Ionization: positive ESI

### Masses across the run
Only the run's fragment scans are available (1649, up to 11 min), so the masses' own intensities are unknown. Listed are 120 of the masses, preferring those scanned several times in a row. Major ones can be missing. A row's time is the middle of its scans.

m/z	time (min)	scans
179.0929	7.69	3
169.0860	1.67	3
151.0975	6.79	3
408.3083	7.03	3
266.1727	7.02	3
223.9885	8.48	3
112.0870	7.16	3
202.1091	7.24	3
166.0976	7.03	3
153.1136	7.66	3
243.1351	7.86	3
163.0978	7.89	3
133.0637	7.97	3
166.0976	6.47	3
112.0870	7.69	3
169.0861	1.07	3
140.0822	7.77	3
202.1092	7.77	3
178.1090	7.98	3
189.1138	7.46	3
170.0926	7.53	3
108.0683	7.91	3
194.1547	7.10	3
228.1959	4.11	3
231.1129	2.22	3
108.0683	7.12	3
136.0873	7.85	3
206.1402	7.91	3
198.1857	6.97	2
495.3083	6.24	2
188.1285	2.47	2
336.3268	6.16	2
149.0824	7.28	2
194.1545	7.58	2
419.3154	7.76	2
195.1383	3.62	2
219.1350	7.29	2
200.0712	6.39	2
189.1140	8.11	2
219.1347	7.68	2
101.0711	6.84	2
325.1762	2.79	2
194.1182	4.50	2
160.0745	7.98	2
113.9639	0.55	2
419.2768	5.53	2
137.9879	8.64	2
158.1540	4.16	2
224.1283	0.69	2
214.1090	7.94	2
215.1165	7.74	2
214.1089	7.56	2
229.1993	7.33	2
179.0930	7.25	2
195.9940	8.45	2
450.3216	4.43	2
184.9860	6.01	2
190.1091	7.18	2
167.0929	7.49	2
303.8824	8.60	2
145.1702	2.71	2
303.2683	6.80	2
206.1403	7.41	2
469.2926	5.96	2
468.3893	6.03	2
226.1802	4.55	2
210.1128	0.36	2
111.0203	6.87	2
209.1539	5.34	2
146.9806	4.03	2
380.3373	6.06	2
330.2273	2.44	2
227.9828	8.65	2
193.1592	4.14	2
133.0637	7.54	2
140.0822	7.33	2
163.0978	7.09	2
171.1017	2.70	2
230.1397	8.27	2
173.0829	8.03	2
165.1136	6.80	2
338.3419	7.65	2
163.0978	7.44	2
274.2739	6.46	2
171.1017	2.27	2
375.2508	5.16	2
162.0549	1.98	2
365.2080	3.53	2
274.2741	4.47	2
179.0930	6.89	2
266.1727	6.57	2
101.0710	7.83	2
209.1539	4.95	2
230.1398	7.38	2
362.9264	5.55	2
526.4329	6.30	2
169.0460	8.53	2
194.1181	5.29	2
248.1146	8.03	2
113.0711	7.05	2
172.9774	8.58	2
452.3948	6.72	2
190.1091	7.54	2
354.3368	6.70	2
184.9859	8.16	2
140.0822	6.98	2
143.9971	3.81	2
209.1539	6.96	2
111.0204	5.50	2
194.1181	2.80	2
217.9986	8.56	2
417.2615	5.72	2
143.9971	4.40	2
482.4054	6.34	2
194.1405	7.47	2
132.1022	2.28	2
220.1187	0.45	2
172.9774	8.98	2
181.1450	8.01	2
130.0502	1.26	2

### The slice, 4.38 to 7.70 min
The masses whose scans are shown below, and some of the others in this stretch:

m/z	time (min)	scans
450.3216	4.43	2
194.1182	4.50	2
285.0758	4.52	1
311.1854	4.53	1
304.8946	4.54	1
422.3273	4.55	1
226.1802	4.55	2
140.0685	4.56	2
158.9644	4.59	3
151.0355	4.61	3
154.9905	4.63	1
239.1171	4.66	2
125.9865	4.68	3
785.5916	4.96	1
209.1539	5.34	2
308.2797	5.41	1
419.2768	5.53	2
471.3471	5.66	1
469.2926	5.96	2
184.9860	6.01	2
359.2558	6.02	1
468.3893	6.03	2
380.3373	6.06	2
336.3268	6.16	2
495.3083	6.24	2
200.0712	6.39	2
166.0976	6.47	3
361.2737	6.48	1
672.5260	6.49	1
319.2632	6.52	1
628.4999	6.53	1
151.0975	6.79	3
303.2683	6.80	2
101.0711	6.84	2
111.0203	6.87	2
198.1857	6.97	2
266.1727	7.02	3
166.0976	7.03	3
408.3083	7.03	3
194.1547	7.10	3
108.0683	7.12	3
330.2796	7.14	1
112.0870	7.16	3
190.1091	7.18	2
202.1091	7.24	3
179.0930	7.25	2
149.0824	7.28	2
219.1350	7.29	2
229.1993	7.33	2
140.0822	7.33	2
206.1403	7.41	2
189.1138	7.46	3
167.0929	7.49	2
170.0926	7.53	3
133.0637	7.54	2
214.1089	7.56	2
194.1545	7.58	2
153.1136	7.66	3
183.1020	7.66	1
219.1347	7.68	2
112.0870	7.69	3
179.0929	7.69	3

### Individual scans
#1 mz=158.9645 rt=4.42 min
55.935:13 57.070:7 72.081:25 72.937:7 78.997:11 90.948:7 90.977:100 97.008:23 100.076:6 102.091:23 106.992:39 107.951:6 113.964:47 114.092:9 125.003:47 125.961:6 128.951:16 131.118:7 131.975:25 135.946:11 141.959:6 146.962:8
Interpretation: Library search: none. No formula scored well. Neutral losses: HPO3 to 78.997.

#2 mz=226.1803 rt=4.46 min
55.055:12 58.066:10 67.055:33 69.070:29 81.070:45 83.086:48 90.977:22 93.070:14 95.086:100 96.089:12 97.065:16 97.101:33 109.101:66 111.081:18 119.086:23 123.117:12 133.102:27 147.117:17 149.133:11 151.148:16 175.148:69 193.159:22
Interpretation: Ion formula probably C13H24NO2+.
Annotated peaks:
55.055: C4H7+
58.066: C3H8N+
67.055: C5H7+
69.070: C5H9+
81.070: C6H9+
83.086: C6H11+
93.070: C7H9+
95.086: C7H11+
97.065: C6H9O+
97.101: C7H13+
109.101: C8H13+
111.081: C7H11O+
119.086: C9H11+
123.117: C9H15+
133.102: C10H13+
147.117: C11H15+
149.133: C11H17+ (loss of C2H7NO2)
151.148: C11H19+ (loss of C2H5NO2)

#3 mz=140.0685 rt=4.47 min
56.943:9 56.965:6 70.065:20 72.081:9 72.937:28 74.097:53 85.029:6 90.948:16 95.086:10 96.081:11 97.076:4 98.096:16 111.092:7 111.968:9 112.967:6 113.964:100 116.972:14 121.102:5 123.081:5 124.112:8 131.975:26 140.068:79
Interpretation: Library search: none. No formula scored well. Low-mass fragments fit 72.081 C4H10N+, 70.065 C4H8N+. Possible markers: 70.065 (proline immonium).

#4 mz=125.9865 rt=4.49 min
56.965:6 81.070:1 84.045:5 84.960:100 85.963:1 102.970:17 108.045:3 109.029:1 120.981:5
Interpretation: Probably not a sample metabolite as such: calcium adduct ion, CaC3H4NO2+.

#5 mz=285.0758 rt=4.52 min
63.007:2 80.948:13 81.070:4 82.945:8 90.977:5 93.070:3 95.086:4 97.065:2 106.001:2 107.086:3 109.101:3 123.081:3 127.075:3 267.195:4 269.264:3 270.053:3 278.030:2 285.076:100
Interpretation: Ion formula probably C16H13O5+. This spectrum alone may not be enough to confirm it.

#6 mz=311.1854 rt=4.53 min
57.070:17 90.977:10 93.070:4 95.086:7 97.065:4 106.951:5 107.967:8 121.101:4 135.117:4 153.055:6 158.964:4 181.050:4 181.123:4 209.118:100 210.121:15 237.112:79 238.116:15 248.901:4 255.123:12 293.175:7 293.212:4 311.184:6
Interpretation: Likely formula C17H26O5 ([M+H]+, ion C17H27O5+).
Annotated peaks:
57.070: C4H9+
93.070: C7H9+
95.086: C7H11+
121.101: C9H13+
153.055: C8H9O3+
181.123: C11H17O2+
209.118: C12H17O3+
237.112: C13H17O4+ (loss of C4H10O)
255.123: C13H19O5+ (loss of C4H8)
293.175: C17H25O4+ (loss of H2O)
311.184: C17H27O5+ (precursor)

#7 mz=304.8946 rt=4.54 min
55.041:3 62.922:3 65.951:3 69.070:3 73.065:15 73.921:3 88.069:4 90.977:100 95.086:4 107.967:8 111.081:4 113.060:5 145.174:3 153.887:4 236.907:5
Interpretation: Likely inorganic or metal-containing ion.

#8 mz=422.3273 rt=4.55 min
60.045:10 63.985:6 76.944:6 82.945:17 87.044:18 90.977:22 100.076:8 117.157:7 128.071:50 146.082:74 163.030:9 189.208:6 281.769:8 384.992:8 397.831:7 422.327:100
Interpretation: Ion formula probably C25H44NO4+. This scan alone may not settle the call.
Annotated peaks:
60.045: C2H6NO+
87.044: C4H7O2+
100.076: C5H10NO+
128.071: C6H10NO2+
146.082: C6H12NO3+
422.327: C25H44NO4+ (precursor)

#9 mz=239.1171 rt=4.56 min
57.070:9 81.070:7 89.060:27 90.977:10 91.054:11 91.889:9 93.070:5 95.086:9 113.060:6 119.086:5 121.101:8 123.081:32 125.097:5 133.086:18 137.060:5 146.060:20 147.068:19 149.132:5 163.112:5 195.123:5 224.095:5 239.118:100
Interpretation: Ion formula probably C15H15N2O+. This scan alone may not settle the call.
Annotated peaks:
57.070: C4H9+
81.070: C6H9+
91.054: C7H7+
93.070: C7H9+
95.086: C7H11+
119.086: C9H11+
123.081: C8H11O+
146.060: C9H8NO+ (loss of C6H7N)
147.068: C9H9NO+•
224.095: C14H12N2O+•
239.118: C15H15N2O+ (precursor)

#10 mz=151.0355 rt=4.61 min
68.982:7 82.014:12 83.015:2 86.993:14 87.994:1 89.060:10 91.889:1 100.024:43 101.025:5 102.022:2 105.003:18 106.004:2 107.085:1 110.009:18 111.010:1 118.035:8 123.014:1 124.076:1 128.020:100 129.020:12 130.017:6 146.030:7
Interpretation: Probably not a sample metabolite as such: magnesium adduct ion, MgC5H7N2O2+.

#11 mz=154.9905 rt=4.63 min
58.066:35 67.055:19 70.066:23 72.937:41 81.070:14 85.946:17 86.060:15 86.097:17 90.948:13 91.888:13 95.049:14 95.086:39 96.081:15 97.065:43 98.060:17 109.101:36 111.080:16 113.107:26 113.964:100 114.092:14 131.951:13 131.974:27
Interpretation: Probably not a sample metabolite as such: iron adduct ion, FeC4H7N2O+.

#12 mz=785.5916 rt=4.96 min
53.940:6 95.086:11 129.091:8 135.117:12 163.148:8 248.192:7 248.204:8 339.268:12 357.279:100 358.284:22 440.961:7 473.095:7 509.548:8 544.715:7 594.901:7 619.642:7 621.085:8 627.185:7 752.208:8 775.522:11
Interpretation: Ion formula probably C48H81O8+.
Annotated peaks:
95.086: C7H11+
129.091: C7H13O2+
135.117: C10H15+
163.148: C12H19+
339.268: C24H35O+
357.279: C24H37O2+

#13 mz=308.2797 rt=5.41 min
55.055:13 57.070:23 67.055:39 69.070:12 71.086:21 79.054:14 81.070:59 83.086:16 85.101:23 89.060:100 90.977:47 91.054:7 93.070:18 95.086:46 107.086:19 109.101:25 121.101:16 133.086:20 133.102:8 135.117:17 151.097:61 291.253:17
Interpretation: Tentatively 2-[2-(2-decoxyethoxy)ethoxy]ethanol, CCCCCCCCCCOCCOCCOCCO or a related isomer (C16H34O4, [M+NH4]+).
Annotated peaks:
55.055: C4H7+
57.070: C4H9+
67.055: C5H7+
69.070: C5H9+
71.086: C5H11+
79.054: C6H7+
81.070: C6H9+
83.086: C6H11+
85.101: C6H13+
91.054: C7H7+
93.070: C7H9+
95.086: C7H11+
107.086: C8H11+
109.101: C8H13+
121.101: C9H13+
133.102: C10H13+
135.117: C10H15+
151.097: C6H15O4+
291.253: C16H35O4+ (loss of NH3)
Candidates for C16H34O4 [M+NH4]+, with the chance of each:
2-[2-(2-decoxyethoxy)ethoxy]ethanol, CCCCCCCCCCOCCOCCOCCO (37%)
2-[2-[2-(7-methylnonoxy)ethoxy]ethoxy]ethanol, CCC(C)CCCCCCOCCOCCOCCO (4%)
something else (59%)

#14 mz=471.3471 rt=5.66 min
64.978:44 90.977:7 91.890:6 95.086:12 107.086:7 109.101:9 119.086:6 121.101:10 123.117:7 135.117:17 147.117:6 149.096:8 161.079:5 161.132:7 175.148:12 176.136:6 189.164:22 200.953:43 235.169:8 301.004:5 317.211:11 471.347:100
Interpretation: The ion is C30H47O4+.
Annotated peaks:
95.086: C7H11+
107.086: C8H11+
109.101: C8H13+
119.086: C9H11+
121.101: C9H13+
123.117: C9H15+
135.117: C10H15+
147.117: C11H15+
149.096: C10H13O+
161.132: C12H17+
175.148: C13H19+
189.164: C14H21+
235.169: C15H23O2+
317.211: C20H29O3+
471.347: C30H47O4+ (precursor)

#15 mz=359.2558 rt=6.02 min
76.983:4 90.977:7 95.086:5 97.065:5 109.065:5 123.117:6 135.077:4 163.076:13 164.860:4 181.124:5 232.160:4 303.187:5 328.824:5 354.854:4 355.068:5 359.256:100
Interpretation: The ion is C21H36NaO3+. This ion alone may not settle the call.

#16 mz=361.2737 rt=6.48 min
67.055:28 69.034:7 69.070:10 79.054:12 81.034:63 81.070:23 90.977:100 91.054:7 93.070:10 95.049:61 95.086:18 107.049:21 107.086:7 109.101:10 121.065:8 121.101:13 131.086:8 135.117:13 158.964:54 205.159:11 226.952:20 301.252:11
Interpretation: The ion is C23H37O3+.
Annotated peaks:
67.055: C5H7+
69.034: C4H5O+
69.070: C5H9+
79.054: C6H7+
81.034: C5H5O+
81.070: C6H9+
91.054: C7H7+
93.070: C7H9+
95.049: C6H7O+
95.086: C7H11+
107.049: C7H7O+
107.086: C8H11+
109.101: C8H13+
121.065: C8H9O+
121.101: C9H13+
131.086: C10H11+
135.117: C10H15+
205.159: C14H21O+
301.252: C21H33O+ (loss of C2H4O2)

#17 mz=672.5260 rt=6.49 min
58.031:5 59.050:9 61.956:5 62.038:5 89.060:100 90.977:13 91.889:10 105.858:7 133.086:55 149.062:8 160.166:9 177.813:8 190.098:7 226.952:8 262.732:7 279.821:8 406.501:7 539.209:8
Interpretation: Likely formula C34H70O11 ([M+NH4]+, ion C34H74NO11+). This scan alone may not settle the call.
Annotated peaks:
59.050: C3H7O+
89.060: C4H9O2+
133.086: C6H13O3+
Candidates for C34H70O11 [M+NH4]+, with the chance of each:
CCCCCCCCCCCCCCOCCOCCOCCOCCOCCOCCOCCOCCOCCOCCO (25%)
CCCCCCCCCCCCC(C)OCCOCCOCCOCCOCCOCCOCCOCCOCCOCCO (in silico) (5%)
something else (70%)

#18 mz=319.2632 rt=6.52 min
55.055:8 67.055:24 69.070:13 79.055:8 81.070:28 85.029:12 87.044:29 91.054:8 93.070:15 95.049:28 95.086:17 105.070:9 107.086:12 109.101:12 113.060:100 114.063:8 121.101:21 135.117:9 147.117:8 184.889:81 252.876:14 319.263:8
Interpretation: Tentatively the lipid FA 19:4 ethyl ester (C21H34O2, [M+H]+).
Annotated peaks:
55.055: C4H7+
67.055: C5H7+
69.070: C5H9+
79.055: C6H7+
81.070: C6H9+
85.029: C4H5O2+
87.044: C4H7O2+
91.054: C7H7+
93.070: C7H9+
95.049: C6H7O+
95.086: C7H11+
105.070: C8H9+
107.086: C8H11+
109.101: C8H13+
113.060: C6H9O2+
121.101: C9H13+
135.117: C10H15+
147.117: C11H15+
319.263: C21H35O2+ (precursor)

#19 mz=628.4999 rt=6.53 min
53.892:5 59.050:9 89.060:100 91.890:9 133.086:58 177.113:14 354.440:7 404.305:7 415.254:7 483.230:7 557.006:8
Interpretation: Tentatively CCCCCCCCCCCCCCOCCOCCOCCOCCOCCOCCOCCOCCOCCO or a related isomer (C32H66O10, [M+NH4]+).
Annotated peaks:
59.050: C3H7O+
89.060: C4H9O2+
133.086: C6H13O3+
177.113: C8H17O4+
415.254: C18H39O10+

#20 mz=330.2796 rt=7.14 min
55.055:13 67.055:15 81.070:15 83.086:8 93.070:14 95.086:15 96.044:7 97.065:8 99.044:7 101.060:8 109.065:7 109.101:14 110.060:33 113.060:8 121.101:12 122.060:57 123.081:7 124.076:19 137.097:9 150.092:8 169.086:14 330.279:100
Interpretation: Ion formula probably C22H36NO+.
Annotated peaks:
55.055: C4H7+
67.055: C5H7+
81.070: C6H9+
83.086: C6H11+
93.070: C7H9+
95.086: C7H11+
96.044: C5H6NO+
97.065: C6H9O+
109.065: C7H9O+
109.101: C8H13+
110.060: C6H8NO+
121.101: C9H13+
122.060: C7H8NO+
123.081: C8H11O+
124.076: C7H10NO+
137.097: C9H13O+
150.092: C9H12NO+
330.279: C22H36NO+ (precursor)

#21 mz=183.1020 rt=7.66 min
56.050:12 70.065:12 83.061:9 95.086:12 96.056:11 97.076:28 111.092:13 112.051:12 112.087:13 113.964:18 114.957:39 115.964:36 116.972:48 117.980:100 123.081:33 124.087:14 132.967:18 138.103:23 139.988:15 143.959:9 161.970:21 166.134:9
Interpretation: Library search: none. No formula scored well. Neutral losses: C2H4O2 to 123.081. Low-mass fragments fit 138.103 C7H12N3+, 124.087 C6H10N3+, 123.081 C8H11O+, 112.087 C5H10N3+, 112.051 C4H6N3O+, 111.092 C6H11N2+, 95.086 C7H11+.

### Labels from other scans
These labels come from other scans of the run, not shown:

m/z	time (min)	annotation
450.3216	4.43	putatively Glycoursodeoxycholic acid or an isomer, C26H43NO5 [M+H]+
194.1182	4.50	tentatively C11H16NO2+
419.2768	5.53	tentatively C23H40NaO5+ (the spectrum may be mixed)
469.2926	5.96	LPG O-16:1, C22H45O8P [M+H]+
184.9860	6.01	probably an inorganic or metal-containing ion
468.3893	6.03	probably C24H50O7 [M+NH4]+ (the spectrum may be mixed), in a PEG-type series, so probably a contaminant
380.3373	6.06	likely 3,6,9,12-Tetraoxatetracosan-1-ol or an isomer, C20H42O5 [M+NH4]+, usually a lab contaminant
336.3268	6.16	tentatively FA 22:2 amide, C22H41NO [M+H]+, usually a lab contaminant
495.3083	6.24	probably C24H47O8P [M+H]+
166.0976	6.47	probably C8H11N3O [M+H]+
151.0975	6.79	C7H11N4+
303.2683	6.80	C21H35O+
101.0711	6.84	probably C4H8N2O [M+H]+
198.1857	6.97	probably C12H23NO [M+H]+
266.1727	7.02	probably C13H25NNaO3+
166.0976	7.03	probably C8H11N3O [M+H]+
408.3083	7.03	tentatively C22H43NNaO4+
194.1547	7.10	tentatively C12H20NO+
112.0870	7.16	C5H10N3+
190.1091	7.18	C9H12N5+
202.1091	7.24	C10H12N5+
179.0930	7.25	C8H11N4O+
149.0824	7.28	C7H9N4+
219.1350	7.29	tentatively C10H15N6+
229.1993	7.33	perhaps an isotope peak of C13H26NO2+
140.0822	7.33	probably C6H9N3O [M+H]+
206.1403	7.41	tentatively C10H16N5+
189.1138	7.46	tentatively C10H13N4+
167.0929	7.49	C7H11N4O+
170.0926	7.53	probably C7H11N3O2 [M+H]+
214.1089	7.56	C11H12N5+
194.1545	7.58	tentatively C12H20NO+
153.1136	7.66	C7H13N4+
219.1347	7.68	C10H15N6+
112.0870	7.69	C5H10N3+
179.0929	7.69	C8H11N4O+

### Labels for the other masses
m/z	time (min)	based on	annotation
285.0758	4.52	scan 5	tentatively C16H13O5+
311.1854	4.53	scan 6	probably C17H26O5 [M+H]+
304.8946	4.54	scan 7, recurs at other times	probably an inorganic or metal-containing ion (perhaps background, or a peak's tail)
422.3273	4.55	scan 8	tentatively C25H44NO4+
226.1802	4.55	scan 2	tentatively C13H24NO2+
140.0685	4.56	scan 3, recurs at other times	unknown (perhaps background, or a peak's tail)
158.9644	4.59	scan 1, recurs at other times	unknown (perhaps background, or a peak's tail)
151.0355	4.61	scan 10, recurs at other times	probably a magnesium adduct ion (perhaps background, or a peak's tail)
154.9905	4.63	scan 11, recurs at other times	probably an iron adduct ion (perhaps background, or a peak's tail)
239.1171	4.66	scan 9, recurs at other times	tentatively C15H15N2O+ (perhaps background, or a peak's tail)
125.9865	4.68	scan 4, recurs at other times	probably a calcium adduct ion (perhaps background, or a peak's tail)
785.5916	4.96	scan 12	tentatively C48H81O8+
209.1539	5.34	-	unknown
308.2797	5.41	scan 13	tentatively 2-[2-(2-decoxyethoxy)ethoxy]ethanol or an isomer, C16H34O4 [M+NH4]+, usually a lab contaminant
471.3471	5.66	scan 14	C30H47O4+
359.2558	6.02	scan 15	probably C21H36NaO3+
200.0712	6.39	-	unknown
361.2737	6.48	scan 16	C23H37O3+
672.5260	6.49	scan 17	probably C34H70O11 [M+NH4]+, in a PEG-type series, so probably a contaminant
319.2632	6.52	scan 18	tentatively FA 19:4 ethyl ester, C21H34O2 [M+H]+
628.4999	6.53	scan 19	tentatively CCCCCCCCCCCCCCOCCOCCOCCOCCOCCOCCOCCOCCOCCO or an isomer, C32H66O10 [M+NH4]+, usually a lab contaminant
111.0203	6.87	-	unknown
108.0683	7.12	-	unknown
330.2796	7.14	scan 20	tentatively C22H36NO+
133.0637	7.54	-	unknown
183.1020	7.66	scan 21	unknown